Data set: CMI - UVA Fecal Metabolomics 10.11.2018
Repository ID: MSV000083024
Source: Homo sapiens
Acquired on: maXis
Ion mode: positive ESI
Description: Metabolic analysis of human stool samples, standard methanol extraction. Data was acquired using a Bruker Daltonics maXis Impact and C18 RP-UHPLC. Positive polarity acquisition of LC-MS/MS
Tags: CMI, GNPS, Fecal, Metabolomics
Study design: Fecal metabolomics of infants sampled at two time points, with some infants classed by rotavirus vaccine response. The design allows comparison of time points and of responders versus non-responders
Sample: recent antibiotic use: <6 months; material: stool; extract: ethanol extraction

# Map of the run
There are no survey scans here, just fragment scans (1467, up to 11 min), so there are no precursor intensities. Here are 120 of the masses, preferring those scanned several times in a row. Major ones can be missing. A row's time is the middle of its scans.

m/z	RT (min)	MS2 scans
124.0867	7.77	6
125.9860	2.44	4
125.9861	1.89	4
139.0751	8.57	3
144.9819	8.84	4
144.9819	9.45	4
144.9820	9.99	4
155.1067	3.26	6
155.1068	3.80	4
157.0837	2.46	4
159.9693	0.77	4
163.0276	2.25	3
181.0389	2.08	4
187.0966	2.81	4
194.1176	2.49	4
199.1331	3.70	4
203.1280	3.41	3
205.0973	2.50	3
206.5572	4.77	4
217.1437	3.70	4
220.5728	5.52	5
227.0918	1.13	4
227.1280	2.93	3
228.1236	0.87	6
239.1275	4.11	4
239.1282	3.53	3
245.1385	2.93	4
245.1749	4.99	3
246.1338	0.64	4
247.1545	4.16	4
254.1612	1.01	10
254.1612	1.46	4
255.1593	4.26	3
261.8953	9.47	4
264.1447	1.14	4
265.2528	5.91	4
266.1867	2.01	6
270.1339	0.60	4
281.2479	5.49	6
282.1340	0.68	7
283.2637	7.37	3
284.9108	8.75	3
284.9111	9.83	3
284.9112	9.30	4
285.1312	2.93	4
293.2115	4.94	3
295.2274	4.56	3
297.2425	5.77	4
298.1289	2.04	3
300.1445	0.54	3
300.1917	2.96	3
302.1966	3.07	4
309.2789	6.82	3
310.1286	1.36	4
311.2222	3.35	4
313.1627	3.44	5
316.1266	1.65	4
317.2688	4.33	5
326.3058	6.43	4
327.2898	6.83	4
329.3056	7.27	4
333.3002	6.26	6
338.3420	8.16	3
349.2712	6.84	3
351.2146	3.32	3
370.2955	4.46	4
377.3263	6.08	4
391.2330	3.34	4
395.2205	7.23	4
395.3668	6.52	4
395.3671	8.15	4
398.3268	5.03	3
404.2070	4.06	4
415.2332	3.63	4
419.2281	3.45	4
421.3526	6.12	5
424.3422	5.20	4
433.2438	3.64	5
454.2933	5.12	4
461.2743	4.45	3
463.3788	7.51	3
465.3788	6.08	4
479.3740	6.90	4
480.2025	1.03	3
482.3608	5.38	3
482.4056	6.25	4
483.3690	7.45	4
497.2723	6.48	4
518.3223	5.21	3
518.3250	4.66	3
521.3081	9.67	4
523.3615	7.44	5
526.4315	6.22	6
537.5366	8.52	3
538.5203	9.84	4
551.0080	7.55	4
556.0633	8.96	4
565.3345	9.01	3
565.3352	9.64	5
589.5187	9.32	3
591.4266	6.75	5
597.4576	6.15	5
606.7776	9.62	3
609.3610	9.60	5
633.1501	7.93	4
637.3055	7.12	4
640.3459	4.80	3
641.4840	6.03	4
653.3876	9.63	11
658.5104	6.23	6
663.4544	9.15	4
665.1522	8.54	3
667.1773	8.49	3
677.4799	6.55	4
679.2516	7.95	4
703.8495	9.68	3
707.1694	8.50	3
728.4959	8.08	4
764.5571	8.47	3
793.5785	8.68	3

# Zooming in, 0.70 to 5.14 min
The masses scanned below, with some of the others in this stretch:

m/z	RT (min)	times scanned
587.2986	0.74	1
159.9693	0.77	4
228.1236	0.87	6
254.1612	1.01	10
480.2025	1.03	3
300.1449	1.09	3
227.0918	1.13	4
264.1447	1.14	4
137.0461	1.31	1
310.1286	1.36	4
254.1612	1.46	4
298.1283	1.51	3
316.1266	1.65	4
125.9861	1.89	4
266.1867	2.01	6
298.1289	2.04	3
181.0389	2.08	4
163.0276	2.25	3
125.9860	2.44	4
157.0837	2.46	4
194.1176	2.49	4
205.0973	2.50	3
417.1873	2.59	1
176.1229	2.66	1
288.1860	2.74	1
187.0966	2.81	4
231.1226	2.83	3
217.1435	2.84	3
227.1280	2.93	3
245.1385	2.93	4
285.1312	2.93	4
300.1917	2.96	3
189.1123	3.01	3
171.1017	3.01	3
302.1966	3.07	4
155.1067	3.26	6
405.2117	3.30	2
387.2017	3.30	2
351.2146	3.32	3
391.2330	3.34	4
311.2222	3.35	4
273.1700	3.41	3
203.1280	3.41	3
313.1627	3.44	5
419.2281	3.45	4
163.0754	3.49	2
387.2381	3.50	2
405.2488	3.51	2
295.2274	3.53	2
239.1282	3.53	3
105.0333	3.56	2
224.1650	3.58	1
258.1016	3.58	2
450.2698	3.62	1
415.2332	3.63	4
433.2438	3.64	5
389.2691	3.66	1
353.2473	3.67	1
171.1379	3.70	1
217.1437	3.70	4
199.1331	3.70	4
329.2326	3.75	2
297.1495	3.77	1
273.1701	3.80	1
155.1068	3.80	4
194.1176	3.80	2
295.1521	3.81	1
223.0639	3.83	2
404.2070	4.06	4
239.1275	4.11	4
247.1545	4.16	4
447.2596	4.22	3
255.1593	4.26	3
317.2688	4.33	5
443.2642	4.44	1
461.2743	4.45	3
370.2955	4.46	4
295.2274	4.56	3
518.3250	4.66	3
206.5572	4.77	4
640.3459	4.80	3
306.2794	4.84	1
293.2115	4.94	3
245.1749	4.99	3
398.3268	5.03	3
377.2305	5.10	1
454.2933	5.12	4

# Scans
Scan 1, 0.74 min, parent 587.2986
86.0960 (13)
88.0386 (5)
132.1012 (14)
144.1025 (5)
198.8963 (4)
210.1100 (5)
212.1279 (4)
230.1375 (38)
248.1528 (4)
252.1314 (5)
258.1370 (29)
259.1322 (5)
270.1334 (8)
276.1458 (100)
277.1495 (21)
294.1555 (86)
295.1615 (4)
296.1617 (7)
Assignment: Possibly a dimer of the ion at 294.1555. Low-mass fragments fit 132.1012 C6H14NO2+, 86.0960 C5H12N+. No confident formula. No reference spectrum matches.

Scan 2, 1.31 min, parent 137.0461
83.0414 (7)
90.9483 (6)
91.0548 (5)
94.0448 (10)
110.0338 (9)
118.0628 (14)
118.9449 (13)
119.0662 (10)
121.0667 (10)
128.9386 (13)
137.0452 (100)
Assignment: Losses from the precursor: HCN to 110.0338. Ion formula probably C5H5N4O+. This spectrum alone may not be enough to confirm it.

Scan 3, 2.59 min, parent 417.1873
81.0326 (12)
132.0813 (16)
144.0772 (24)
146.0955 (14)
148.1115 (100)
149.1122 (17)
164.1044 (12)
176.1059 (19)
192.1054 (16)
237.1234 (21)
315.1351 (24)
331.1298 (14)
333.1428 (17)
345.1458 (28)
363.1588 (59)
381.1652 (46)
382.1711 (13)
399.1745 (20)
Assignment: Losses from the precursor: 2 H2O to 381.1652, C6H12O6 to 237.1234. Low-mass fragments fit 148.1115 C10H14N+. No confident formula. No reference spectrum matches.

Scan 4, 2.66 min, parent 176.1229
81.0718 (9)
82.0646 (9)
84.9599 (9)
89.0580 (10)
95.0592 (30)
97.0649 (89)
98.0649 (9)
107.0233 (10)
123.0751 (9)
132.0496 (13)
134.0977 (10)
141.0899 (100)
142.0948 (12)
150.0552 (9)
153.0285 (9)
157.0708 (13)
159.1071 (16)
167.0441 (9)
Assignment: No confident formula. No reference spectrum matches.

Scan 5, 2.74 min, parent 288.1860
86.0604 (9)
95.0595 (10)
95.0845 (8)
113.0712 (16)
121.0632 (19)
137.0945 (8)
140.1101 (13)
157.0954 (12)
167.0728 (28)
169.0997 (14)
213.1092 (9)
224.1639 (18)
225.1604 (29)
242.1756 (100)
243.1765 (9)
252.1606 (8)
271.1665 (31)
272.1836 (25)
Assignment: Low-mass fragments fit 113.0712 C5H9N2O+. No confident formula. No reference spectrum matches.

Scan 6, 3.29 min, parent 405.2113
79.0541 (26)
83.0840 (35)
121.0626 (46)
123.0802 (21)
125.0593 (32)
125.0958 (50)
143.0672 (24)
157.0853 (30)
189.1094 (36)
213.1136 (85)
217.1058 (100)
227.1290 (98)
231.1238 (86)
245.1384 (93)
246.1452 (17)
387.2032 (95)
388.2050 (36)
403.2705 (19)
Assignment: Ion formula probably C19H33O9+. This scan alone may not settle the call.

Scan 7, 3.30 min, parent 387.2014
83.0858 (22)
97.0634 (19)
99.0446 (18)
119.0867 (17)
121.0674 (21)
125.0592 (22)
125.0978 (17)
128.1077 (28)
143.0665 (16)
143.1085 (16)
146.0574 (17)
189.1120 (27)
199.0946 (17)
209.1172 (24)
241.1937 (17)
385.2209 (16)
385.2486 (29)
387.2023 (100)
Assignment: Ion formula probably C19H31O8+. Another ion of the same compound would help confirm this.

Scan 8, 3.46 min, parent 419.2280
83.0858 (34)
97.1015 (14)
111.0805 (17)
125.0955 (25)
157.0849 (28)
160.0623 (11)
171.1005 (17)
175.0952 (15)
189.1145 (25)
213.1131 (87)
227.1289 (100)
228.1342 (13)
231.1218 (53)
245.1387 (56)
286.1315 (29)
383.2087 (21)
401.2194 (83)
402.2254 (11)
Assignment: Composition C20H35O9+; not identified further. This scan alone may not settle the call.

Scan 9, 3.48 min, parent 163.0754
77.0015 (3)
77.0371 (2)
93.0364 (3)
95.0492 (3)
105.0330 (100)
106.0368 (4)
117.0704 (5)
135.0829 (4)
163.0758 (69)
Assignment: Composition C10H11O2+; not identified further. This scan alone may not settle the call. Estimated probability 0.98.
Chance of each structure for C10H10O2 [M+H]+: Allyl benzoate, C=CCOC(=O)c1ccccc1 (0.26) | Benzoylacetone, CC(=O)CC(=O)c1ccccc1 (0.04) | other (0.70)

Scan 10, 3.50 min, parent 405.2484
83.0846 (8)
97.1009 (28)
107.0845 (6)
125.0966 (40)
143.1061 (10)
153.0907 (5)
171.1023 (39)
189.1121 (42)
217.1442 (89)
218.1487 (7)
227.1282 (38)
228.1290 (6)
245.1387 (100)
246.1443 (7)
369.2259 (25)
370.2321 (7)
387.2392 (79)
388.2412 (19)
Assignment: Losses from the precursor: 2 H2O to 369.2259. Ion formula probably C20H37O8+.

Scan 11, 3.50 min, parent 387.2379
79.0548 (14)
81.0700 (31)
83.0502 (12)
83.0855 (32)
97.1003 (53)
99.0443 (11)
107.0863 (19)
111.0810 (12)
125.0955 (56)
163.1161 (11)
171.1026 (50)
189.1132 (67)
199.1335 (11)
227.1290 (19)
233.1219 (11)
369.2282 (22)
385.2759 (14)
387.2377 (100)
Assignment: Ion formula probably C20H35O7+.

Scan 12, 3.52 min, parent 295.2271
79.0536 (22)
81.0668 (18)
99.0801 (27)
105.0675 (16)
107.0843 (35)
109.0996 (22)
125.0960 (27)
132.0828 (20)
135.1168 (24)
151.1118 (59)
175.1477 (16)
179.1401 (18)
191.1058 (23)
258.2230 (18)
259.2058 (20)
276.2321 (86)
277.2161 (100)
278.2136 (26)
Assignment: Losses from the precursor: H2O to 277.2161, 2 H2O to 259.2058. Composition C18H31O3+; not identified further.

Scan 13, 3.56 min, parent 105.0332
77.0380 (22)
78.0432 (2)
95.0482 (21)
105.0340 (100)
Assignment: Losses from the precursor: CO to 77.0380. Composition C7H5O+; not identified further. This scan alone may not settle the call.

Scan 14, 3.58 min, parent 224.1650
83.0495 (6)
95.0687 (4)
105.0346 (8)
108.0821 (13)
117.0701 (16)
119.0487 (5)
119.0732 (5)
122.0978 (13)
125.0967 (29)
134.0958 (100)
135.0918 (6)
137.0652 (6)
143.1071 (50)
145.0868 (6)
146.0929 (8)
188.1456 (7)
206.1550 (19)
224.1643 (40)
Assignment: Losses from the precursor: H2O to 206.1550. C13H22NO2+; most likely C13H21NO2 as [M+H]+. No structure assigned. This scan alone may not settle the call. Estimated probability 0.92.

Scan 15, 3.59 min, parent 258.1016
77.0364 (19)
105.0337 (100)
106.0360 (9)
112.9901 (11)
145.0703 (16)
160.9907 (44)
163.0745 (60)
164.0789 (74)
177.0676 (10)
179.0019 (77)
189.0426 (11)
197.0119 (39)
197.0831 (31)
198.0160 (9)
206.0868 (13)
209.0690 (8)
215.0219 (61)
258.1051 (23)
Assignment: Reads as calcium adduct ion (CaC10H20NO4+). Estimated probability 0.52.

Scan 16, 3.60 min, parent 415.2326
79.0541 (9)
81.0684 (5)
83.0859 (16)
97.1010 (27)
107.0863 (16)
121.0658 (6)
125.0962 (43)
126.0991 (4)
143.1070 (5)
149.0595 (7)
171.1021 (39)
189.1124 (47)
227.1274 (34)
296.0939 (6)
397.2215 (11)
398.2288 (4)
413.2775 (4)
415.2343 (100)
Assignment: Losses from the precursor: H2O to 397.2215. Low-mass fragments fit 125.0962 C8H13O+, 97.1010 C7H13+, 79.0541 C6H7+. No confident formula. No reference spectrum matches.

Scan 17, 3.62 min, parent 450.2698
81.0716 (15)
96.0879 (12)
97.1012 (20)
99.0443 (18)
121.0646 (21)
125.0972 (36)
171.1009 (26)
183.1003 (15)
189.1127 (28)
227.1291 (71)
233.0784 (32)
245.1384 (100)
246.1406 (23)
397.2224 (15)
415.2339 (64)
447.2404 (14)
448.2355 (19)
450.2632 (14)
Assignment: Ion formula probably C21H40NO9+. Estimated probability 0.83.

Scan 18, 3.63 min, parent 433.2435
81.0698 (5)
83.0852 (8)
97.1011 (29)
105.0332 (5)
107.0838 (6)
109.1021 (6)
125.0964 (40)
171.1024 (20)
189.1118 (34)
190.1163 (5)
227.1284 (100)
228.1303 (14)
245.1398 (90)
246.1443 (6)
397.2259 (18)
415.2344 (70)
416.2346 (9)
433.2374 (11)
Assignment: Ion formula probably C21H37O9+. This scan alone may not settle the call.

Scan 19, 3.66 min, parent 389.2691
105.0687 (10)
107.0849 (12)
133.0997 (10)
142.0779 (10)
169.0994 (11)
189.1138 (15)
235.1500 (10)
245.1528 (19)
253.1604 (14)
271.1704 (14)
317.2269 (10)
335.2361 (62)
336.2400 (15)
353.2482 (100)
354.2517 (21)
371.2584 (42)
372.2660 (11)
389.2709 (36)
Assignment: Losses from the precursor: H2O to 371.2584, 2 H2O to 353.2482, 3 H2O to 335.2361. Composition C24H37O4+; not identified further.

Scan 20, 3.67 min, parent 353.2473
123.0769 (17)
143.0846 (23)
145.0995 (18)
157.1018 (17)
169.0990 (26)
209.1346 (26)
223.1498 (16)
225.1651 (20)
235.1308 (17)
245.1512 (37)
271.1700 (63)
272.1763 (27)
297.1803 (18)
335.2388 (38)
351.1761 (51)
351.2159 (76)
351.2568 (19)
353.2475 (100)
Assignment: Composition C24H33O2+; not identified further. This scan alone may not settle the call.

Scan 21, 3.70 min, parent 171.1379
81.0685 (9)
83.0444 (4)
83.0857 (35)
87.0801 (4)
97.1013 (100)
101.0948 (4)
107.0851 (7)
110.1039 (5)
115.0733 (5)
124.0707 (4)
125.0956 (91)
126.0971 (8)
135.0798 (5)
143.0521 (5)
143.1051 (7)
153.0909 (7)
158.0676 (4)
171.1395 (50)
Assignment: Losses from the precursor: C2H6O to 125.0956. Low-mass fragments fit 125.0956 C8H13O+, 97.1013 C7H13+, 83.0857 C6H11+. Formula candidates: C10H19O2+, score 0.66. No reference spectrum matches.

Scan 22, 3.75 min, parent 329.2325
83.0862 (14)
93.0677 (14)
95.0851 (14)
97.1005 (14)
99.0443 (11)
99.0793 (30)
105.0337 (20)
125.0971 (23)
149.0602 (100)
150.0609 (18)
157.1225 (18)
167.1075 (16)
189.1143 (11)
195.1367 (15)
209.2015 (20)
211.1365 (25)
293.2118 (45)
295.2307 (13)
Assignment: Losses from the precursor: 2 H2O to 293.2118. Ion formula probably C18H33O5+. Estimated probability 0.83.
Chance of each structure for C18H32O5 [M+H]+: CCCCCC1CCCCCC(O)CC(O)C(O)C=CC(=O)O1 (0.31) | other (0.69)

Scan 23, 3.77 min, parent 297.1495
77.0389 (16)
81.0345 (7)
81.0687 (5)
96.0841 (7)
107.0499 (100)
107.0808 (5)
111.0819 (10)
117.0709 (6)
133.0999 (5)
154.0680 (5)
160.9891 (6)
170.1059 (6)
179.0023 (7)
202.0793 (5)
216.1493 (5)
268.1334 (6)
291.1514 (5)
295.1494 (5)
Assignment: Ion formula probably C19H21O3+. This scan alone may not settle the call. Estimated probability 0.89.

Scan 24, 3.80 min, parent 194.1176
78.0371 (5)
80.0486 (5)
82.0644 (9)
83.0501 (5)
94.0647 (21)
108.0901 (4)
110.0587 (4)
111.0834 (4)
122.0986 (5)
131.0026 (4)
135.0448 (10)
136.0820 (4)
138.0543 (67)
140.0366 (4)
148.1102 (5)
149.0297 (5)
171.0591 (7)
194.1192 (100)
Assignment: Losses from the precursor: C4H8 to 138.0543, C3H9N to 135.0448. Low-mass fragments fit 138.0543 C7H8NO2+, 94.0647 C6H8N+. Formula candidates: C11H16NO2+, score 0.26. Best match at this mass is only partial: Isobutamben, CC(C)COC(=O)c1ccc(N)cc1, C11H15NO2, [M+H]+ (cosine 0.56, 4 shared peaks).

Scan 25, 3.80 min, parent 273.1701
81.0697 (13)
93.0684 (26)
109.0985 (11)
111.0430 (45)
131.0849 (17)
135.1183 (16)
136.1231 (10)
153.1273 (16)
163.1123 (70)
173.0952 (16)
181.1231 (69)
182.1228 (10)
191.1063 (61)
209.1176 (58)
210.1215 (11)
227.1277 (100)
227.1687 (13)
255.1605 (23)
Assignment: Losses from the precursor: C2H6O to 227.1277. Composition C14H25O5+; not identified further. This scan alone may not settle the call. Estimated probability 0.93.

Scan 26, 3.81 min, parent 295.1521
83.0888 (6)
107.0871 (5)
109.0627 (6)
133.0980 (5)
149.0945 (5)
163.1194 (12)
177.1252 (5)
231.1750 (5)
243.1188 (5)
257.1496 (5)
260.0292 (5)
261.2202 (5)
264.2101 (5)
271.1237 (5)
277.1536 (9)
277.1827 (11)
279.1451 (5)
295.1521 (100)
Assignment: Losses from the precursor: C6H10O4 to 149.0945, C6H10O5 to 133.0980. Composition C14H24NaO5+; not identified further. Another ion of the same compound would help confirm this.

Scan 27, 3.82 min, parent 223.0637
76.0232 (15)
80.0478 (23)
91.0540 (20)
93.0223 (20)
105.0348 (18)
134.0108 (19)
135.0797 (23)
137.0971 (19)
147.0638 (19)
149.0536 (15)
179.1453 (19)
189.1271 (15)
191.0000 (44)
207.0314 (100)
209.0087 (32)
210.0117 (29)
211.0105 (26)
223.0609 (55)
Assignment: Low-mass fragments fit 91.0540 C7H7+. Often a marker: 91.0540 (benzyl or tropylium); isomers are possible. No confident formula. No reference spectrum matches.

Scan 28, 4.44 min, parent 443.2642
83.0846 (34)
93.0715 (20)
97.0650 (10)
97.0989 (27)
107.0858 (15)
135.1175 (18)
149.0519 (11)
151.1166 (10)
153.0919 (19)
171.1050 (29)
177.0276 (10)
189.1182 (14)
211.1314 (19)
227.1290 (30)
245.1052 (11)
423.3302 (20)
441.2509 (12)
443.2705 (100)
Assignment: Low-mass fragments fit 107.0858 C8H11+, 97.0650 C6H9O+. No confident formula. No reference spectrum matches.

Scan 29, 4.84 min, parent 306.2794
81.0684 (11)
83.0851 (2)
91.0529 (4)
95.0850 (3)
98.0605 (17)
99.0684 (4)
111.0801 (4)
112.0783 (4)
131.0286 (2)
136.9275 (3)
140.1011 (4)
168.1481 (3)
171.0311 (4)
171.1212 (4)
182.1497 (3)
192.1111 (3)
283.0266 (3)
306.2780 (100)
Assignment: Composition C20H36NO+; not identified further.

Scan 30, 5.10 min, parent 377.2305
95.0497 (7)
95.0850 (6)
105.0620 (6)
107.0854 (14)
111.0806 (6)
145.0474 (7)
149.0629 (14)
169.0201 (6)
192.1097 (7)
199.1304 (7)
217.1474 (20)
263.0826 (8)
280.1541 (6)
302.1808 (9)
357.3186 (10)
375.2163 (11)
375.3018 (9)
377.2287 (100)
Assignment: Low-mass fragments fit 111.0806 C7H11O+, 107.0854 C8H11+, 95.0850 C7H11+. No confident formula. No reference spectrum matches.

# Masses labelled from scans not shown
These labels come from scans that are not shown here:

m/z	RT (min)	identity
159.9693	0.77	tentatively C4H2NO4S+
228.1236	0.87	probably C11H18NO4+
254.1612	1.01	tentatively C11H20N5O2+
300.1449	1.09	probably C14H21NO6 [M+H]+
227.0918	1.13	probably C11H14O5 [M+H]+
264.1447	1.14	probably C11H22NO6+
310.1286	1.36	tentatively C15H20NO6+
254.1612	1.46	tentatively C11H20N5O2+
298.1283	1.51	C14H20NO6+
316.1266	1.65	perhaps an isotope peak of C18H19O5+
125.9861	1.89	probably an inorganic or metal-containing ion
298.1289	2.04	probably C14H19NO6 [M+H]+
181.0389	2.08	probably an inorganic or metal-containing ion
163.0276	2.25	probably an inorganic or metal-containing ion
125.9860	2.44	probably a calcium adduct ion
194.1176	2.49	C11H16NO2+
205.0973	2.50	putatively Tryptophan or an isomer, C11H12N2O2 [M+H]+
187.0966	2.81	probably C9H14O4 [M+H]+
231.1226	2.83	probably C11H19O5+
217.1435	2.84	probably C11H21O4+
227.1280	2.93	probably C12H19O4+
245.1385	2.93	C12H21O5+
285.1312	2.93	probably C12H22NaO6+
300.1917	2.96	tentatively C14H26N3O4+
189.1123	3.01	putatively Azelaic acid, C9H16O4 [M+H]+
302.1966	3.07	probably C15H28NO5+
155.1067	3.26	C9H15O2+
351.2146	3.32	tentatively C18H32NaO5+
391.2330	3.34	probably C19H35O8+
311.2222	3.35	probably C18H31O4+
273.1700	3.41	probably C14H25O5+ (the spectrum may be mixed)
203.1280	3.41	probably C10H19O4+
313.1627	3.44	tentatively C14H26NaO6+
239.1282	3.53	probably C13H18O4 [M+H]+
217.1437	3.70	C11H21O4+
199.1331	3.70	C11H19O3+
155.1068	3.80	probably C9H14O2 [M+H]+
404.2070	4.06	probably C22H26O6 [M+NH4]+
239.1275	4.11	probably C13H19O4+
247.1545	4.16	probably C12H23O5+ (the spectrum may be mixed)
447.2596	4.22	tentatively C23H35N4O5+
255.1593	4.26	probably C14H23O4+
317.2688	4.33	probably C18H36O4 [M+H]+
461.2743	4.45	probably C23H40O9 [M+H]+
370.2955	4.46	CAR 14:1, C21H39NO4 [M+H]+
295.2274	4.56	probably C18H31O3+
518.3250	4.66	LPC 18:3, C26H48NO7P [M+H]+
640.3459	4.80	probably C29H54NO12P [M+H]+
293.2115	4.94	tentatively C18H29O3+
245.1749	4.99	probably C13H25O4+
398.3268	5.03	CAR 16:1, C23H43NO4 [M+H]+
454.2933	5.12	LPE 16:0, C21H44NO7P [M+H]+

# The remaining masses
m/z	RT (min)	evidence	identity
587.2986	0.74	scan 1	no label
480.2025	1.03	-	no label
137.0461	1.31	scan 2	tentatively C5H5N4O+
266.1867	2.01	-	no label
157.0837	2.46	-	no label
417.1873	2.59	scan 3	no label
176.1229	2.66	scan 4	no label
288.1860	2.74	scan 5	no label
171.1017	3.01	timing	probably [M+H-H2O]+ of the molecule that gives 189.1123 (putatively Azelaic acid)
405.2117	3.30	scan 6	tentatively C19H33O9+
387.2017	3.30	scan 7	tentatively C19H31O8+
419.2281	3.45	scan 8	probably C20H35O9+
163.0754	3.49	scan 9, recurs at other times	probably C10H11O2+ (perhaps background, or a peak's tail)
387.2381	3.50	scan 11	tentatively C20H35O7+
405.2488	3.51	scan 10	tentatively C20H37O8+
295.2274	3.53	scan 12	probably C18H31O3+
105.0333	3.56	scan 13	probably C7H5O+
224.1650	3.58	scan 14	probably C13H21NO2 [M+H]+
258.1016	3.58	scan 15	probably a calcium adduct ion
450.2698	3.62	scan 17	tentatively C21H40NO9+
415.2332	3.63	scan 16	no label
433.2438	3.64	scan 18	tentatively C21H37O9+
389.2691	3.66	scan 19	probably C24H37O4+
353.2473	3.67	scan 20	probably C24H33O2+
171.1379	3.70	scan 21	no label
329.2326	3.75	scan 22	tentatively C18H33O5+
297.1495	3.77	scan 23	tentatively C19H21O3+
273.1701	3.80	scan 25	probably C14H25O5+
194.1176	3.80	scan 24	no label
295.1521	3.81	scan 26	probably C14H24NaO5+
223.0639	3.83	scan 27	no label
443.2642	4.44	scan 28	no label
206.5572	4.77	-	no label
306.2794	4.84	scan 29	probably C20H36NO+
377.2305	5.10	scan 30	no label

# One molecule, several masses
- At 3.01 min, 2 masses probably come from one molecule, putatively Azelaic acid (C9H16O4): 189.1123 [M+H]+ and 171.1017 [M+H-H2O]+.